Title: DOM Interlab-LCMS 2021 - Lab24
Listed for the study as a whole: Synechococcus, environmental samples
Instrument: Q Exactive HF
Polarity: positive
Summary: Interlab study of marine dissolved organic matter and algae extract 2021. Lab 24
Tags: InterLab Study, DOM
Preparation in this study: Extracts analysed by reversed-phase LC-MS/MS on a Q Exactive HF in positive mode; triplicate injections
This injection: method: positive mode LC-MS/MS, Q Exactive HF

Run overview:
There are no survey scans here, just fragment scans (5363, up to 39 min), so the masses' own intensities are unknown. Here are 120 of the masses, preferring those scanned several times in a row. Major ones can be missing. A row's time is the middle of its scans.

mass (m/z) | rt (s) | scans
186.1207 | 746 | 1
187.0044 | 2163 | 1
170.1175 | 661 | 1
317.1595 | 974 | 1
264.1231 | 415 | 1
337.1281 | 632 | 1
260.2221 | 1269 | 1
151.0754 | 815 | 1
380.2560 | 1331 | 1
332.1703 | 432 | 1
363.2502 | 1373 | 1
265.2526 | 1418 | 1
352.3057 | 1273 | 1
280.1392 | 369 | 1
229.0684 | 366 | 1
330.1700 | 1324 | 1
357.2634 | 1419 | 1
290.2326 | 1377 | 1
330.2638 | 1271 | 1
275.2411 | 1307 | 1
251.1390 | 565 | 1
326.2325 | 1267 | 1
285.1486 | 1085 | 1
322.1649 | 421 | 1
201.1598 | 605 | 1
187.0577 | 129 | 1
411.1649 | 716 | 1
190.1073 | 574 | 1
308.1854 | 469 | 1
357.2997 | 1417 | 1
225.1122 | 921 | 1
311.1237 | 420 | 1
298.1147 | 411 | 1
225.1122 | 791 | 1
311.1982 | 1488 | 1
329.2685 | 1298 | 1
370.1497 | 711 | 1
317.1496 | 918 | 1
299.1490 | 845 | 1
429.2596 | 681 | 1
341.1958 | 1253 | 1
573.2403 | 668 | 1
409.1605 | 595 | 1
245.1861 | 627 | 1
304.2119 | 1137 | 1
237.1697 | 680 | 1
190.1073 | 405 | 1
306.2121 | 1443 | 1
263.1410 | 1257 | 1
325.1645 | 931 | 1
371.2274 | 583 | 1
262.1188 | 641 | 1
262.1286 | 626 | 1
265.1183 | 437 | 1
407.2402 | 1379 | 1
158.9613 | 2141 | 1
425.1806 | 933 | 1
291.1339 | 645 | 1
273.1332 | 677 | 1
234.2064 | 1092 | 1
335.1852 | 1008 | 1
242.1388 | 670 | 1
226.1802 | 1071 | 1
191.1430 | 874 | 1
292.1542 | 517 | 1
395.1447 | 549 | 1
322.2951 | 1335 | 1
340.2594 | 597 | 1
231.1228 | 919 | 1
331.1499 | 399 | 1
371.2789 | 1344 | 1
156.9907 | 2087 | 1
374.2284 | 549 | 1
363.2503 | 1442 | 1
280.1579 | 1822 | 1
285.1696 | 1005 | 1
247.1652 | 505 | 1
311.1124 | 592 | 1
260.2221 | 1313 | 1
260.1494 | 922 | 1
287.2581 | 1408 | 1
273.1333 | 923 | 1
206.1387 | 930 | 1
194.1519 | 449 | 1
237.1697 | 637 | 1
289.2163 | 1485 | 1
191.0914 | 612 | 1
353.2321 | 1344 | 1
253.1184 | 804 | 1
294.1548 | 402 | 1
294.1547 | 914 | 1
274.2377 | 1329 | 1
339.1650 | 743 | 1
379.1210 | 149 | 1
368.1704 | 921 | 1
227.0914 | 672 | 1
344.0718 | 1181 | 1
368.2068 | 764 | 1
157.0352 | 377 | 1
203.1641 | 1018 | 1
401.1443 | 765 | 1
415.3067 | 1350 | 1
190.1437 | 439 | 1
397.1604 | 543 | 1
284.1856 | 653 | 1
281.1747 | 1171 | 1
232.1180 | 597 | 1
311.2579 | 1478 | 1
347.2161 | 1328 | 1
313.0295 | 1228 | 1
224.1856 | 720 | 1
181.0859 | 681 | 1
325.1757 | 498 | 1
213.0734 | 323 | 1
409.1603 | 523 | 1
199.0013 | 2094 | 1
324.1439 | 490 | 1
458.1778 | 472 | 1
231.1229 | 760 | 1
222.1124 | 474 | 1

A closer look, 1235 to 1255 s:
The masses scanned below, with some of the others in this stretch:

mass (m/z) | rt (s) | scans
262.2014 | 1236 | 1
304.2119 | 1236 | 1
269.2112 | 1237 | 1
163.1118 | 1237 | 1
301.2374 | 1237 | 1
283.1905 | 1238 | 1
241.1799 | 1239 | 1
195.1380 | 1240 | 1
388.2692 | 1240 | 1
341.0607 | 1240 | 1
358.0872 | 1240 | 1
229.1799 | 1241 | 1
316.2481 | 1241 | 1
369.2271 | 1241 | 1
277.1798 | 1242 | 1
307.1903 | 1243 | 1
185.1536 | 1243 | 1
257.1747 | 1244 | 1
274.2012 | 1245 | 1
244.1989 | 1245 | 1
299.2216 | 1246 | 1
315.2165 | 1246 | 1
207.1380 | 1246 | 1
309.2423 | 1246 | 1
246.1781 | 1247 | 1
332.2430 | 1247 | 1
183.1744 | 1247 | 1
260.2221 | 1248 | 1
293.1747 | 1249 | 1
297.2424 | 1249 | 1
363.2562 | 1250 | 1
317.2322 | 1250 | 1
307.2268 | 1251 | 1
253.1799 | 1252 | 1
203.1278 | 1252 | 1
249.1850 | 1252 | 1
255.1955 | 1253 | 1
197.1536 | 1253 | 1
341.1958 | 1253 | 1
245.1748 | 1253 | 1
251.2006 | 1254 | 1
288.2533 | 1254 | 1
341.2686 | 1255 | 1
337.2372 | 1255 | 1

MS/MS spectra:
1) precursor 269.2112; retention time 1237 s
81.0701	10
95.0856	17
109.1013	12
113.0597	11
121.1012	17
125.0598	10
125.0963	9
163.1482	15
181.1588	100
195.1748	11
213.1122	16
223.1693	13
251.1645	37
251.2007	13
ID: Ion formula C16H29O3+; adduct and structure open. (p = 0.95).
Fragment ions:
- 251.2007 C16H27O2+ loss of H2O
- 223.1693 C14H23O2+ loss of C2H6O
- 195.1748 C13H23O+ loss of C3H6O2
- 181.1588 C12H21O+ loss of C4H8O2
- 163.1482 C12H19+
- 125.0963 C8H13O+
- 125.0598 C7H9O2+
- 121.1012 C9H13+
- 113.0597 C6H9O2+
- 109.1013 C8H13+
- 95.0856 C7H11+
- 81.0701 C6H9+

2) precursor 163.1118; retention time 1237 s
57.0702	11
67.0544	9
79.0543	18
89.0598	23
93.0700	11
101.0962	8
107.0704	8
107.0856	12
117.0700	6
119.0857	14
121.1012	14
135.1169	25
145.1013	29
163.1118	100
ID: Ion formula C11H15O+; adduct and structure open. (p = 1.00).
Fragment ions:
- 163.1118 C11H15O+ (precursor)
- 145.1013 C11H13+ loss of H2O
- 135.1169 C10H15+ loss of CO
- 121.1012 C9H13+ loss of C2H2O
- 119.0857 C9H11+ loss of C2H4O
- 117.0700 C9H9+ loss of C2H6O
- 107.0856 C8H11+ loss of C3H4O
- 93.0700 C7H9+ loss of C4H6O
- 79.0543 C6H7+ loss of C5H8O
- 67.0544 C5H7+ loss of C6H8O
- 57.0702 C4H9+

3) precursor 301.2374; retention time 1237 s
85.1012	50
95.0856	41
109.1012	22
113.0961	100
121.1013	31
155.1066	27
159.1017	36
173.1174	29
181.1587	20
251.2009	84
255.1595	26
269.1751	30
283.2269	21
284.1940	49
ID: C17H33O4+; most likely C17H32O4 as [M+H]+. No structure assigned. (p = 0.96).
Fragment ions:
- 283.2269 C17H31O3+ loss of H2O
- 251.2009 C16H27O2+
- 181.1587 C12H21O+
- 173.1174 C9H17O3+
- 159.1017 C8H15O3+
- 155.1066 C9H15O2+
- 121.1013 C9H13+
- 113.0961 C7H13O+
- 109.1012 C8H13+
- 95.0856 C7H11+
- 85.1012 C6H13+

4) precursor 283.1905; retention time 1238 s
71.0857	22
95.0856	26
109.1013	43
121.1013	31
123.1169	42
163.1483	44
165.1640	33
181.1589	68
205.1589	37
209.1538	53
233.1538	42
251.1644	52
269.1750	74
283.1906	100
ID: Ion formula C16H27O4+; adduct and structure open. (p = 0.97).
Fragment ions:
- 283.1906 C16H27O4+ (precursor)
- 269.1750 C15H25O4+ loss of CH2
- 251.1644 C15H23O3+ loss of CH4O
- 233.1538 C15H21O2+
- 209.1538 C13H21O2+ loss of C3H6O2
- 205.1589 C14H21O+ loss of C2H6O3
- 181.1589 C12H21O+
- 165.1640 C12H21+
- 163.1483 C12H19+
- 123.1169 C9H15+
- 121.1013 C9H13+
- 109.1013 C8H13+
- 95.0856 C7H11+
- 71.0857 C5H11+

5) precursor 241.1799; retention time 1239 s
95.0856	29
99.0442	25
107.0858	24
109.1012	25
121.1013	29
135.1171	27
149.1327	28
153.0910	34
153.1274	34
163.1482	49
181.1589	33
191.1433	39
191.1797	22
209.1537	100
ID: Ion formula C14H25O3+; adduct and structure open. (p = 1.00).
Fragment ions:
- 209.1537 C13H21O2+ loss of CH4O
- 191.1433 C13H19O+
- 181.1589 C12H21O+ loss of C2H4O2
- 163.1482 C12H19+ loss of C2H6O3
- 153.1274 C10H17O+ loss of C4H8O2
- 153.0910 C9H13O2+ loss of C5H12O
- 149.1327 C11H17+ loss of C3H8O3
- 135.1171 C10H15+
- 121.1013 C9H13+
- 109.1012 C8H13+
- 107.0858 C8H11+
- 99.0442 C5H7O2+
- 95.0856 C7H11+

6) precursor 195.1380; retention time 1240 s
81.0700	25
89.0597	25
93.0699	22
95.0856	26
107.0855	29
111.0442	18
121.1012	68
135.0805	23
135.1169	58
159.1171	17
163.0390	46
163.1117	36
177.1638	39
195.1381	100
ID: Ion formula C12H19O2+; adduct and structure open. (p = 1.00).
Fragment ions:
- 195.1381 C12H19O2+ (precursor)
- 163.1117 C11H15O+ loss of CH4O
- 159.1171 C12H15+ loss of 2 H2O
- 135.1169 C10H15+ loss of C2H4O2
- 135.0805 C9H11O+ loss of C3H8O
- 121.1012 C9H13+ loss of C3H6O2
- 111.0442 C6H7O2+ loss of C6H12
- 107.0855 C8H11+ loss of C4H8O2
- 95.0856 C7H11+
- 93.0699 C7H9+
- 81.0700 C6H9+

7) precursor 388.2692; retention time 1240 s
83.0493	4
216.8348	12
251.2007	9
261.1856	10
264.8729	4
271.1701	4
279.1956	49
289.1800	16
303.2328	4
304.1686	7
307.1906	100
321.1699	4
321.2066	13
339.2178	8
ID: C20H38NO6+; most likely C20H34O6 as [M+NH4]+. No structure assigned. (p = 0.95).
Fragment ions:
- 339.2178 C19H31O5+
- 321.2066 C19H29O4+
- 307.1906 C18H27O4+
- 289.1800 C18H25O3+
- 279.1956 C17H27O3+
- 261.1856 C17H25O2+
- 251.2007 C16H27O2+

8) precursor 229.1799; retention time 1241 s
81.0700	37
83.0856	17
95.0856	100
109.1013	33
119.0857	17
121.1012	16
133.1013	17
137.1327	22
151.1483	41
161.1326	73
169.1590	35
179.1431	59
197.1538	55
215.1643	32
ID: C13H25O3+; most likely C13H24O3 as [M+H]+. No structure assigned. (p = 0.98).
Fragment ions:
- 215.1643 C12H23O3+ loss of CH2
- 197.1538 C12H21O2+ loss of CH4O
- 179.1431 C12H19O+
- 169.1590 C11H21O+ loss of C2H4O2
- 161.1326 C12H17+
- 151.1483 C11H19+ loss of C2H6O3
- 137.1327 C10H17+ loss of C3H8O3
- 133.1013 C10H13+
- 121.1012 C9H13+
- 119.0857 C9H11+
- 109.1013 C8H13+
- 95.0856 C7H11+
- 83.0856 C6H11+
- 81.0700 C6H9+

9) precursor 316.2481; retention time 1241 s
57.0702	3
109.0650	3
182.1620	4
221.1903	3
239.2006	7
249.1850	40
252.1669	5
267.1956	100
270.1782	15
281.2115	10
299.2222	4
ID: C17H34NO4+; most likely C17H30O4 as [M+NH4]+. No structure assigned. (p = 0.98).
Fragment ions:
- 281.2115 C17H29O3+ loss of H2O + NH3
- 267.1956 C16H27O3+
- 249.1850 C16H25O2+
- 239.2006 C15H27O2+ loss of C2H7NO2

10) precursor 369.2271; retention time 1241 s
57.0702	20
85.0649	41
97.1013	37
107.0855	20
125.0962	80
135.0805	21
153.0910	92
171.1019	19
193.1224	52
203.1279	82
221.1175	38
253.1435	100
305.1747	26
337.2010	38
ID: Ion formula C20H33O6+; adduct and structure open. (p = 0.97).
Fragment ions:
- 337.2010 C19H29O5+ loss of CH4O
- 305.1747 C18H25O4+
- 253.1435 C14H21O4+
- 221.1175 C13H17O3+
- 203.1279 C10H19O4+
- 193.1224 C12H17O2+
- 171.1019 C9H15O3+
- 153.0910 C9H13O2+
- 135.0805 C9H11O+
- 125.0962 C8H13O+
- 107.0855 C8H11+
- 97.1013 C7H13+
- 85.0649 C5H9O+
- 57.0702 C4H9+

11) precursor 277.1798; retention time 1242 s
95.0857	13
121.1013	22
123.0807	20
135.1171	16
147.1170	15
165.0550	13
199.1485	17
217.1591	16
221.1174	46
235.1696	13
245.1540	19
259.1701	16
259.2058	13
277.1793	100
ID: Ion formula C17H25O3+; adduct and structure open. (p = 1.00).
Fragment ions:
- 277.1793 C17H25O3+ (precursor)
- 259.1701 C17H23O2+ loss of H2O
- 245.1540 C16H21O2+ loss of CH4O
- 235.1696 C15H23O2+ loss of C2H2O
- 221.1174 C13H17O3+ loss of C4H8
- 217.1591 C15H21O+ loss of C2H4O2
- 199.1485 C15H19+ loss of C2H6O3
- 165.0550 C9H9O3+
- 147.1170 C11H15+
- 135.1171 C10H15+
- 123.0807 C8H11O+
- 121.1013 C9H13+
- 95.0857 C7H11+

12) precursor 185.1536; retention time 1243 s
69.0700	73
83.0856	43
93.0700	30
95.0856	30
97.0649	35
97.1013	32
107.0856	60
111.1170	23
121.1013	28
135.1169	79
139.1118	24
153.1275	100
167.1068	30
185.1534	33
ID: C11H21O2+; most likely C11H20O2 as [M+H]+. No structure assigned. (p = 0.90).
Fragment ions:
- 185.1534 C11H21O2+ (precursor)
- 153.1275 C10H17O+ loss of CH4O
- 139.1118 C9H15O+ loss of C2H6O
- 135.1169 C10H15+
- 121.1013 C9H13+
- 111.1170 C8H15+ loss of C3H6O2
- 107.0856 C8H11+
- 97.1013 C7H13+ loss of C4H8O2
- 97.0649 C6H9O+ loss of C5H12O
- 95.0856 C7H11+ loss of C4H10O2
- 93.0700 C7H9+
- 83.0856 C6H11+
- 69.0700 C5H9+

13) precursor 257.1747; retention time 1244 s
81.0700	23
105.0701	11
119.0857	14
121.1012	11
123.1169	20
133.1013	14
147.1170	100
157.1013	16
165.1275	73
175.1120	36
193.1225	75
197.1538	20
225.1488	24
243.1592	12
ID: C14H25O4+; most likely C14H24O4 as [M+H]+. No structure assigned. (p = 0.93).
Possible structures for C14H24O4 [M+H]+ (probability):
- dimethyl (E)-dodec-2-enedioate, COC(=O)C=CCCCCCCCCC(=O)OC: 0.17
- dimethyl (E)-5,6-dimethyldec-5-enedioate, COC(=O)CCCC(C)=C(C)CCCC(=O)OC: 0.05
- dimethyl 6-methylideneundecanedioate, C=C(CCCCC(=O)OC)CCCCC(=O)OC: 0.03
- something else: 0.75
Fragment ions:
- 243.1592 C13H23O4+ loss of CH2
- 225.1488 C13H21O3+ loss of CH4O
- 197.1538 C12H21O2+ loss of C2H4O2
- 193.1225 C12H17O2+
- 175.1120 C12H15O+
- 165.1275 C11H17O+ loss of C3H8O3
- 157.1013 C12H13+
- 147.1170 C11H15+
- 133.1013 C10H13+
- 123.1169 C9H15+
- 121.1012 C9H13+
- 119.0857 C9H11+
- 105.0701 C8H9+
- 81.0700 C6H9+

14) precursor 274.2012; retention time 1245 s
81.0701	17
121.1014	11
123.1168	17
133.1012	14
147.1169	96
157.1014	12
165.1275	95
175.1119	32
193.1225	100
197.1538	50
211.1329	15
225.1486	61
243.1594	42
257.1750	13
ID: C14H28NO4+; most likely C14H24O4 as [M+NH4]+. No structure assigned. (p = 1.00).
Fragment ions:
- 257.1750 C14H25O4+ loss of NH3
- 243.1594 C13H23O4+ loss of CH5N
- 225.1486 C13H21O3+
- 211.1329 C12H19O3+
- 197.1538 C12H21O2+ loss of C2H7NO2
- 193.1225 C12H17O2+
- 175.1119 C12H15O+
- 165.1275 C11H17O+
- 157.1014 C12H13+
- 147.1169 C11H15+
- 133.1012 C10H13+
- 123.1168 C9H15+
- 121.1014 C9H13+
- 81.0701 C6H9+

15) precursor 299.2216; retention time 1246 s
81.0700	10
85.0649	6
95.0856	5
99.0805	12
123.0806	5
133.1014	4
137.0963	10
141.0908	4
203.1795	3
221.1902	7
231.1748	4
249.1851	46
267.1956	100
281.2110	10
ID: C17H31O4+; most likely C17H30O4 as [M+H]+. No structure assigned. (p = 0.97).
Fragment ions:
- 281.2110 C17H29O3+ loss of H2O
- 267.1956 C16H27O3+ loss of CH4O
- 249.1851 C16H25O2+
- 221.1902 C15H25O+ loss of C2H6O3
- 141.0908 C8H13O2+
- 137.0963 C9H13O+
- 133.1014 C10H13+
- 123.0806 C8H11O+
- 99.0805 C6H11O+
- 95.0856 C7H11+
- 85.0649 C5H9O+
- 81.0700 C6H9+

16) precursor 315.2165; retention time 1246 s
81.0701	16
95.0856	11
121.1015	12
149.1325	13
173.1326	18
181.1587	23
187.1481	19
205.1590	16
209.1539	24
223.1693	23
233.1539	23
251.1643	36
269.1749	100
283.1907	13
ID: C17H31O5+; most likely C17H30O5 as [M+H]+. No structure assigned. (p = 0.90).
Fragment ions:
- 283.1907 C16H27O4+ loss of CH4O
- 269.1749 C15H25O4+ loss of C2H6O
- 251.1643 C15H23O3+
- 233.1539 C15H21O2+
- 223.1693 C14H23O2+ loss of C3H8O3
- 209.1539 C13H21O2+
- 205.1590 C14H21O+
- 187.1481 C14H19+
- 181.1587 C12H21O+
- 173.1326 C13H17+
- 149.1325 C11H17+
- 121.1015 C9H13+
- 95.0856 C7H11+
- 81.0701 C6H9+

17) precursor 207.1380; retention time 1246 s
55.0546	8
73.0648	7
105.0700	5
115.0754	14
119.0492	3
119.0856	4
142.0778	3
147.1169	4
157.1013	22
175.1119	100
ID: Ion formula C13H19O2+; adduct and structure open. (p = 1.00).
Fragment ions:
- 175.1119 C12H15O+ loss of CH4O
- 157.1013 C12H13+
- 147.1169 C11H15+ loss of C2H4O2
- 115.0754 C6H11O2+ loss of C7H8
- 105.0700 C8H9+
- 73.0648 C4H9O+
- 55.0546 C4H7+

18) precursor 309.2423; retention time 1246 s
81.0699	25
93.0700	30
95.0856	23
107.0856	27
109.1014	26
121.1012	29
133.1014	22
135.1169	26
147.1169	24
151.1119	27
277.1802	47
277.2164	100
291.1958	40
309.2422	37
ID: Ion formula C19H33O3+; adduct and structure open. (p = 1.00).
Fragment ions:
- 309.2422 C19H33O3+ (precursor)
- 277.2164 C18H29O2+ loss of CH4O
- 151.1119 C10H15O+
- 147.1169 C11H15+
- 135.1169 C10H15+
- 133.1014 C10H13+
- 121.1012 C9H13+
- 109.1014 C8H13+
- 107.0856 C8H11+
- 95.0856 C7H11+
- 93.0700 C7H9+
- 81.0699 C6H9+

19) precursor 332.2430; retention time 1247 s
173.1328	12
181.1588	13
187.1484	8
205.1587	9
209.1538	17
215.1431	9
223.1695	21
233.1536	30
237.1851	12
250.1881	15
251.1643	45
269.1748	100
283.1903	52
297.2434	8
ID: C17H34NO5+; most likely C17H30O5 as [M+NH4]+. No structure assigned. (p = 0.97).
Fragment ions:
- 283.1903 C16H27O4+
- 269.1748 C15H25O4+
- 251.1643 C15H23O3+
- 237.1851 C15H25O2+
- 233.1536 C15H21O2+
- 223.1695 C14H23O2+
- 215.1431 C15H19O+
- 205.1587 C14H21O+
- 187.1484 C14H19+
- 181.1588 C12H21O+
- 173.1328 C13H17+

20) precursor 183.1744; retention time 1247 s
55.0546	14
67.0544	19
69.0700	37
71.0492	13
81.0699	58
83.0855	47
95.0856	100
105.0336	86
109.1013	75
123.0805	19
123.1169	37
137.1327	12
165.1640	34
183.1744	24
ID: C12H23O+; most likely C12H22O as [M+H]+. No structure assigned. (p = 0.91).
Fragment ions:
- 183.1744 C12H23O+ (precursor)
- 165.1640 C12H21+ loss of H2O
- 137.1327 C10H17+ loss of C2H6O
- 123.1169 C9H15+ loss of C3H8O
- 109.1013 C8H13+ loss of C4H10O
- 95.0856 C7H11+ loss of C5H12O
- 83.0855 C6H11+
- 81.0699 C6H9+
- 71.0492 C4H7O+
- 69.0700 C5H9+
- 67.0544 C5H7+
- 55.0546 C4H7+

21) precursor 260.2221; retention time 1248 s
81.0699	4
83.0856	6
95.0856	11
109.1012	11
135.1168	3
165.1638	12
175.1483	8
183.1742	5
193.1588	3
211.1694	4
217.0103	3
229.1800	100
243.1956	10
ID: Ion formula C14H30NO3+; adduct and structure open. (p = 1.00).
Fragment ions:
- 243.1956 C14H27O3+ loss of NH3
- 229.1800 C13H25O3+ loss of CH5N
- 183.1742 C12H23O+ loss of C2H7NO2
- 175.1483 C13H19+
- 165.1638 C12H21+
- 109.1012 C8H13+
- 95.0856 C7H11+
- 83.0856 C6H11+

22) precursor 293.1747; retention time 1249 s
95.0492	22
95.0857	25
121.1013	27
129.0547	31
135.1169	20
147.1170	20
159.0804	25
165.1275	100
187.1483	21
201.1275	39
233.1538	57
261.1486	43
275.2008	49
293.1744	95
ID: Ion formula C17H25O4+; adduct and structure open. (p = 0.99).
Fragment ions:
- 293.1744 C17H25O4+ (precursor)
- 261.1486 C16H21O3+ loss of CH4O
- 233.1538 C15H21O2+ loss of C2H4O2
- 201.1275 C14H17O+ loss of C3H8O3
- 187.1483 C14H19+
- 165.1275 C11H17O+
- 159.0804 C11H11O+
- 147.1170 C11H15+
- 135.1169 C10H15+
- 129.0547 C6H9O3+
- 121.1013 C9H13+
- 95.0857 C7H11+
- 95.0492 C6H7O+

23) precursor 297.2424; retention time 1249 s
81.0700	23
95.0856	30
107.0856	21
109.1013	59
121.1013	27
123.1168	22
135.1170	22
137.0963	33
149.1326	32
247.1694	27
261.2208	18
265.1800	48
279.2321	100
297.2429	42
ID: Ion formula C18H33O3+; adduct and structure open. (p = 1.00).
Fragment ions:
- 297.2429 C18H33O3+ (precursor)
- 279.2321 C18H31O2+ loss of H2O
- 261.2208 C18H29O+ loss of 2 H2O
- 149.1326 C11H17+
- 137.0963 C9H13O+
- 135.1170 C10H15+
- 123.1168 C9H15+
- 121.1013 C9H13+
- 109.1013 C8H13+
- 107.0856 C8H11+
- 95.0856 C7H11+
- 81.0700 C6H9+

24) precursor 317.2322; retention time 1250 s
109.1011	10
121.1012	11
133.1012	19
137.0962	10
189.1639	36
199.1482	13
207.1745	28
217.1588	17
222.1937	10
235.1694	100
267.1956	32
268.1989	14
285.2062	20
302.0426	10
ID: C17H33O5+; most likely C17H32O5 as [M+H]+. No structure assigned. (p = 0.98).
Fragment ions:
- 285.2062 C16H29O4+ loss of CH4O
- 267.1956 C16H27O3+
- 235.1694 C15H23O2+
- 217.1588 C15H21O+
- 207.1745 C14H23O+
- 199.1482 C15H19+
- 189.1639 C14H21+
- 137.0962 C9H13O+
- 133.1012 C10H13+
- 121.1012 C9H13+
- 109.1011 C8H13+

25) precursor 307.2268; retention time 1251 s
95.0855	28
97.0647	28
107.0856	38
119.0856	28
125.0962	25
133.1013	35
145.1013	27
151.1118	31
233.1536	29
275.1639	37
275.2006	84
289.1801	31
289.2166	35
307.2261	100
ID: Ion formula C19H31O3+; adduct and structure open. (p = 1.00).
Fragment ions:
- 307.2261 C19H31O3+ (precursor)
- 289.2166 C19H29O2+ loss of H2O
- 275.2006 C18H27O2+ loss of CH4O
- 233.1536 C15H21O2+ loss of C4H10O
- 151.1118 C10H15O+
- 145.1013 C11H13+
- 133.1013 C10H13+
- 125.0962 C8H13O+
- 119.0856 C9H11+
- 107.0856 C8H11+
- 97.0647 C6H9O+
- 95.0855 C7H11+

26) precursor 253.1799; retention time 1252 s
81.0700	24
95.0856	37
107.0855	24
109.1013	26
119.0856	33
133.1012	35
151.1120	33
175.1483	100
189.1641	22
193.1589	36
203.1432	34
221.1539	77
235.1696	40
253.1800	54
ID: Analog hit: Methyl jasmonate | CCC=CCC1C(=O)CCC1CC(=O)OC | [M+H]+ | delta +28.0313 | +C2H4. Likely C15H24O3, observed as [M+H]+. The formula is firmer than the structure.
Fragment ions:
- 253.1800 C15H25O3+ (precursor)
- 235.1696 C15H23O2+ loss of H2O
- 221.1539 C14H21O2+ loss of CH4O
- 203.1432 C14H19O+
- 193.1589 C13H21O+ loss of C2H4O2
- 189.1641 C14H21+ loss of CH2O2 + H2O
- 175.1483 C13H19+ loss of C2H6O3
- 151.1120 C10H15O+
- 133.1012 C10H13+
- 119.0856 C9H11+
- 109.1013 C8H13+
- 107.0855 C8H11+
- 95.0856 C7H11+
- 81.0700 C6H9+

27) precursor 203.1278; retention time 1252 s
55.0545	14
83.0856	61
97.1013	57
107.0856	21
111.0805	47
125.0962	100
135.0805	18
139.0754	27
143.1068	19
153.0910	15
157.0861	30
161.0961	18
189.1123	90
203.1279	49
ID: Ion formula C10H19O4+; adduct and structure open. May be an in-source fragment. (p = 1.00).
Fragment ions:
- 203.1279 C10H19O4+ (precursor)
- 189.1123 C9H17O4+ loss of CH2
- 157.0861 C8H13O3+ loss of C2H6O
- 153.0910 C9H13O2+
- 143.1068 C8H15O2+ loss of C2H4O2
- 139.0754 C8H11O2+
- 135.0805 C9H11O+
- 125.0962 C8H13O+ loss of C2H6O3
- 111.0805 C7H11O+ loss of C3H8O3
- 107.0856 C8H11+
- 97.1013 C7H13+
- 83.0856 C6H11+
- 55.0545 C4H7+

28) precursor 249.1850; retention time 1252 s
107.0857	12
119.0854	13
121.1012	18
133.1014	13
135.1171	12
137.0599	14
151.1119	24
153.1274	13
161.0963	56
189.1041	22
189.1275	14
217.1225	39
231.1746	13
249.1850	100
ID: Ion formula C16H25O2+; adduct and structure open. (p = 1.00).
Fragment ions:
- 249.1850 C16H25O2+ (precursor)
- 231.1746 C16H23O+ loss of H2O
- 189.1275 C13H17O+ loss of C3H8O
- 161.0963 C11H13O+ loss of C5H12O
- 153.1274 C10H17O+ loss of C6H8O
- 151.1119 C10H15O+ loss of C6H10O
- 137.0599 C8H9O2+
- 135.1171 C10H15+
- 133.1014 C10H13+
- 121.1012 C9H13+
- 119.0854 C9H11+
- 107.0857 C8H11+

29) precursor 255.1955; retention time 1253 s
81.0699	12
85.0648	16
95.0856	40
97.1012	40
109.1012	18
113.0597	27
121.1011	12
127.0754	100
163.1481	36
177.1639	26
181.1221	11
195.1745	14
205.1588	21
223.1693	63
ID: Ion formula C15H27O3+; adduct and structure open. (p = 1.00).
Fragment ions:
- 223.1693 C14H23O2+ loss of CH4O
- 205.1588 C14H21O+
- 195.1745 C13H23O+ loss of C2H4O2
- 181.1221 C11H17O2+ loss of C4H10O
- 177.1639 C13H21+ loss of C2H6O3
- 163.1481 C12H19+ loss of C3H8O3
- 127.0754 C7H11O2+
- 121.1011 C9H13+
- 113.0597 C6H9O2+
- 109.1012 C8H13+
- 97.1012 C7H13+
- 95.0856 C7H11+
- 85.0648 C5H9O+
- 81.0699 C6H9+

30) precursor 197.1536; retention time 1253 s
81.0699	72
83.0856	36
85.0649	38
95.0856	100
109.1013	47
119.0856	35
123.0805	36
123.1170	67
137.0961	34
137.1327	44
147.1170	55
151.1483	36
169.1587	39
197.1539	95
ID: Ion formula C12H21O2+; adduct and structure open. (p = 1.00).
Fragment ions:
- 197.1539 C12H21O2+ (precursor)
- 169.1587 C11H21O+ loss of CO
- 151.1483 C11H19+ loss of CH2O2
- 147.1170 C11H15+
- 137.1327 C10H17+ loss of C2H4O2
- 137.0961 C9H13O+ loss of C3H8O
- 123.1170 C9H15+ loss of C3H6O2
- 123.0805 C8H11O+ loss of C4H10O
- 119.0856 C9H11+
- 109.1013 C8H13+ loss of C4H8O2
- 95.0856 C7H11+
- 85.0649 C5H9O+
- 83.0856 C6H11+
- 81.0699 C6H9+

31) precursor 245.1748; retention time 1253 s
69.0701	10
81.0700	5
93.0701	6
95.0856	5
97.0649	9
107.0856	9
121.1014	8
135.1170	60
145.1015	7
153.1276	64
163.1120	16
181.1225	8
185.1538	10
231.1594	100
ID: C13H25O4+; most likely C13H24O4 as [M+H]+. No structure assigned. (p = 1.00). Class: Fatty Acyls.
Possible structures for C13H24O4 [M+H]+ (probability):
- Dimethyl undecanedioate, COC(=O)CCCCCCCCCC(=O)OC: 0.14
- 12-methoxy-12-oxododecanoic acid, COC(=O)CCCCCCCCCCC(=O)O: 0.04
- something else: 0.82
Fragment ions:
- 231.1594 C12H23O4+ loss of CH2
- 185.1538 C11H21O2+ loss of C2H4O2
- 181.1225 C11H17O2+
- 163.1120 C11H15O+
- 153.1276 C10H17O+ loss of C3H8O3
- 145.1015 C11H13+
- 135.1170 C10H15+
- 121.1014 C9H13+
- 107.0856 C8H11+
- 97.0649 C6H9O+
- 95.0856 C7H11+
- 93.0701 C7H9+
- 81.0700 C6H9+
- 69.0701 C5H9+

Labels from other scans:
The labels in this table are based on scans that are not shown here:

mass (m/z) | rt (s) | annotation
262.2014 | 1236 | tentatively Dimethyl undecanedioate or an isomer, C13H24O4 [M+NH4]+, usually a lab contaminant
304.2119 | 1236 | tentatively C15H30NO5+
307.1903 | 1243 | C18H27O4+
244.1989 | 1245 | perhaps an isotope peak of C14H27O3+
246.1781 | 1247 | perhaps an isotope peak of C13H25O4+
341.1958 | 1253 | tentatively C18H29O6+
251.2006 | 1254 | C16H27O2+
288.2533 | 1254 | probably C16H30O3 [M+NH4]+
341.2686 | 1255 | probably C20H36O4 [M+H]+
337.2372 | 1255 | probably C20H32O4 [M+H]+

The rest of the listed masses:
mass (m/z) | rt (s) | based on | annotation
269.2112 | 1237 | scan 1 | C16H29O3+
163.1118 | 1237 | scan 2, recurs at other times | C11H15O+ (perhaps background, or a peak's tail)
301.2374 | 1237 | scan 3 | probably C17H32O4 [M+H]+
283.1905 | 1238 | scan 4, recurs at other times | C16H27O4+ (perhaps background, or a peak's tail)
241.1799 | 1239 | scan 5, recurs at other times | C14H25O3+ (perhaps background, or a peak's tail)
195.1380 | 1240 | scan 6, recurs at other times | C12H19O2+ (perhaps background, or a peak's tail)
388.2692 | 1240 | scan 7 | probably C20H34O6 [M+NH4]+
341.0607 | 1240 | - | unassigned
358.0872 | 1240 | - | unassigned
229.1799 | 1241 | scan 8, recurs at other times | probably C13H24O3 [M+H]+ (perhaps background, or a peak's tail)
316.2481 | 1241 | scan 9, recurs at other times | probably C17H30O4 [M+NH4]+ (perhaps background, or a peak's tail)
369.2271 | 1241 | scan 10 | C20H33O6+
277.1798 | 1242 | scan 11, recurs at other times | C17H25O3+ (perhaps background, or a peak's tail)
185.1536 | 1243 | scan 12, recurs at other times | probably C11H20O2 [M+H]+ (perhaps background, or a peak's tail)
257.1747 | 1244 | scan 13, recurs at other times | probably C14H24O4 [M+H]+ (perhaps background, or a peak's tail)
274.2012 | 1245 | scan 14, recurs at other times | probably C14H24O4 [M+NH4]+ (perhaps background, or a peak's tail)
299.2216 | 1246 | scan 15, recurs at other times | probably C17H30O4 [M+H]+ (perhaps background, or a peak's tail)
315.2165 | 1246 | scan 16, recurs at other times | probably C17H30O5 [M+H]+ (perhaps background, or a peak's tail)
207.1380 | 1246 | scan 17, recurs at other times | C13H19O2+ (perhaps background, or a peak's tail)
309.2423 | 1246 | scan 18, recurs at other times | C19H33O3+ (perhaps background, or a peak's tail)
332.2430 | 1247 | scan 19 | probably C17H30O5 [M+NH4]+
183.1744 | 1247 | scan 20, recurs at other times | probably C12H22O [M+H]+ (perhaps background, or a peak's tail)
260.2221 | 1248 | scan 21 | C14H30NO3+
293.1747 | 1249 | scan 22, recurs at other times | C17H25O4+ (perhaps background, or a peak's tail)
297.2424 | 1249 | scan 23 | C18H33O3+
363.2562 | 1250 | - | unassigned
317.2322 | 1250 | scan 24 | probably C17H32O5 [M+H]+
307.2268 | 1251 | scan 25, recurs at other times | C19H31O3+ (perhaps background, or a peak's tail)
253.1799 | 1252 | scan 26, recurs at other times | probably C15H24O3 [M+H]+ (perhaps background, or a peak's tail)
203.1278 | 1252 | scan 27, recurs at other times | C10H19O4+ (perhaps background, or a peak's tail)
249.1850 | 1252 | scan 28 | C16H25O2+
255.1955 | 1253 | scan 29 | C15H27O3+
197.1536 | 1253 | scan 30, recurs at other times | C12H21O2+ (perhaps background, or a peak's tail)
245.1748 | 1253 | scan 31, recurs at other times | probably C13H24O4 [M+H]+ (perhaps background, or a peak's tail)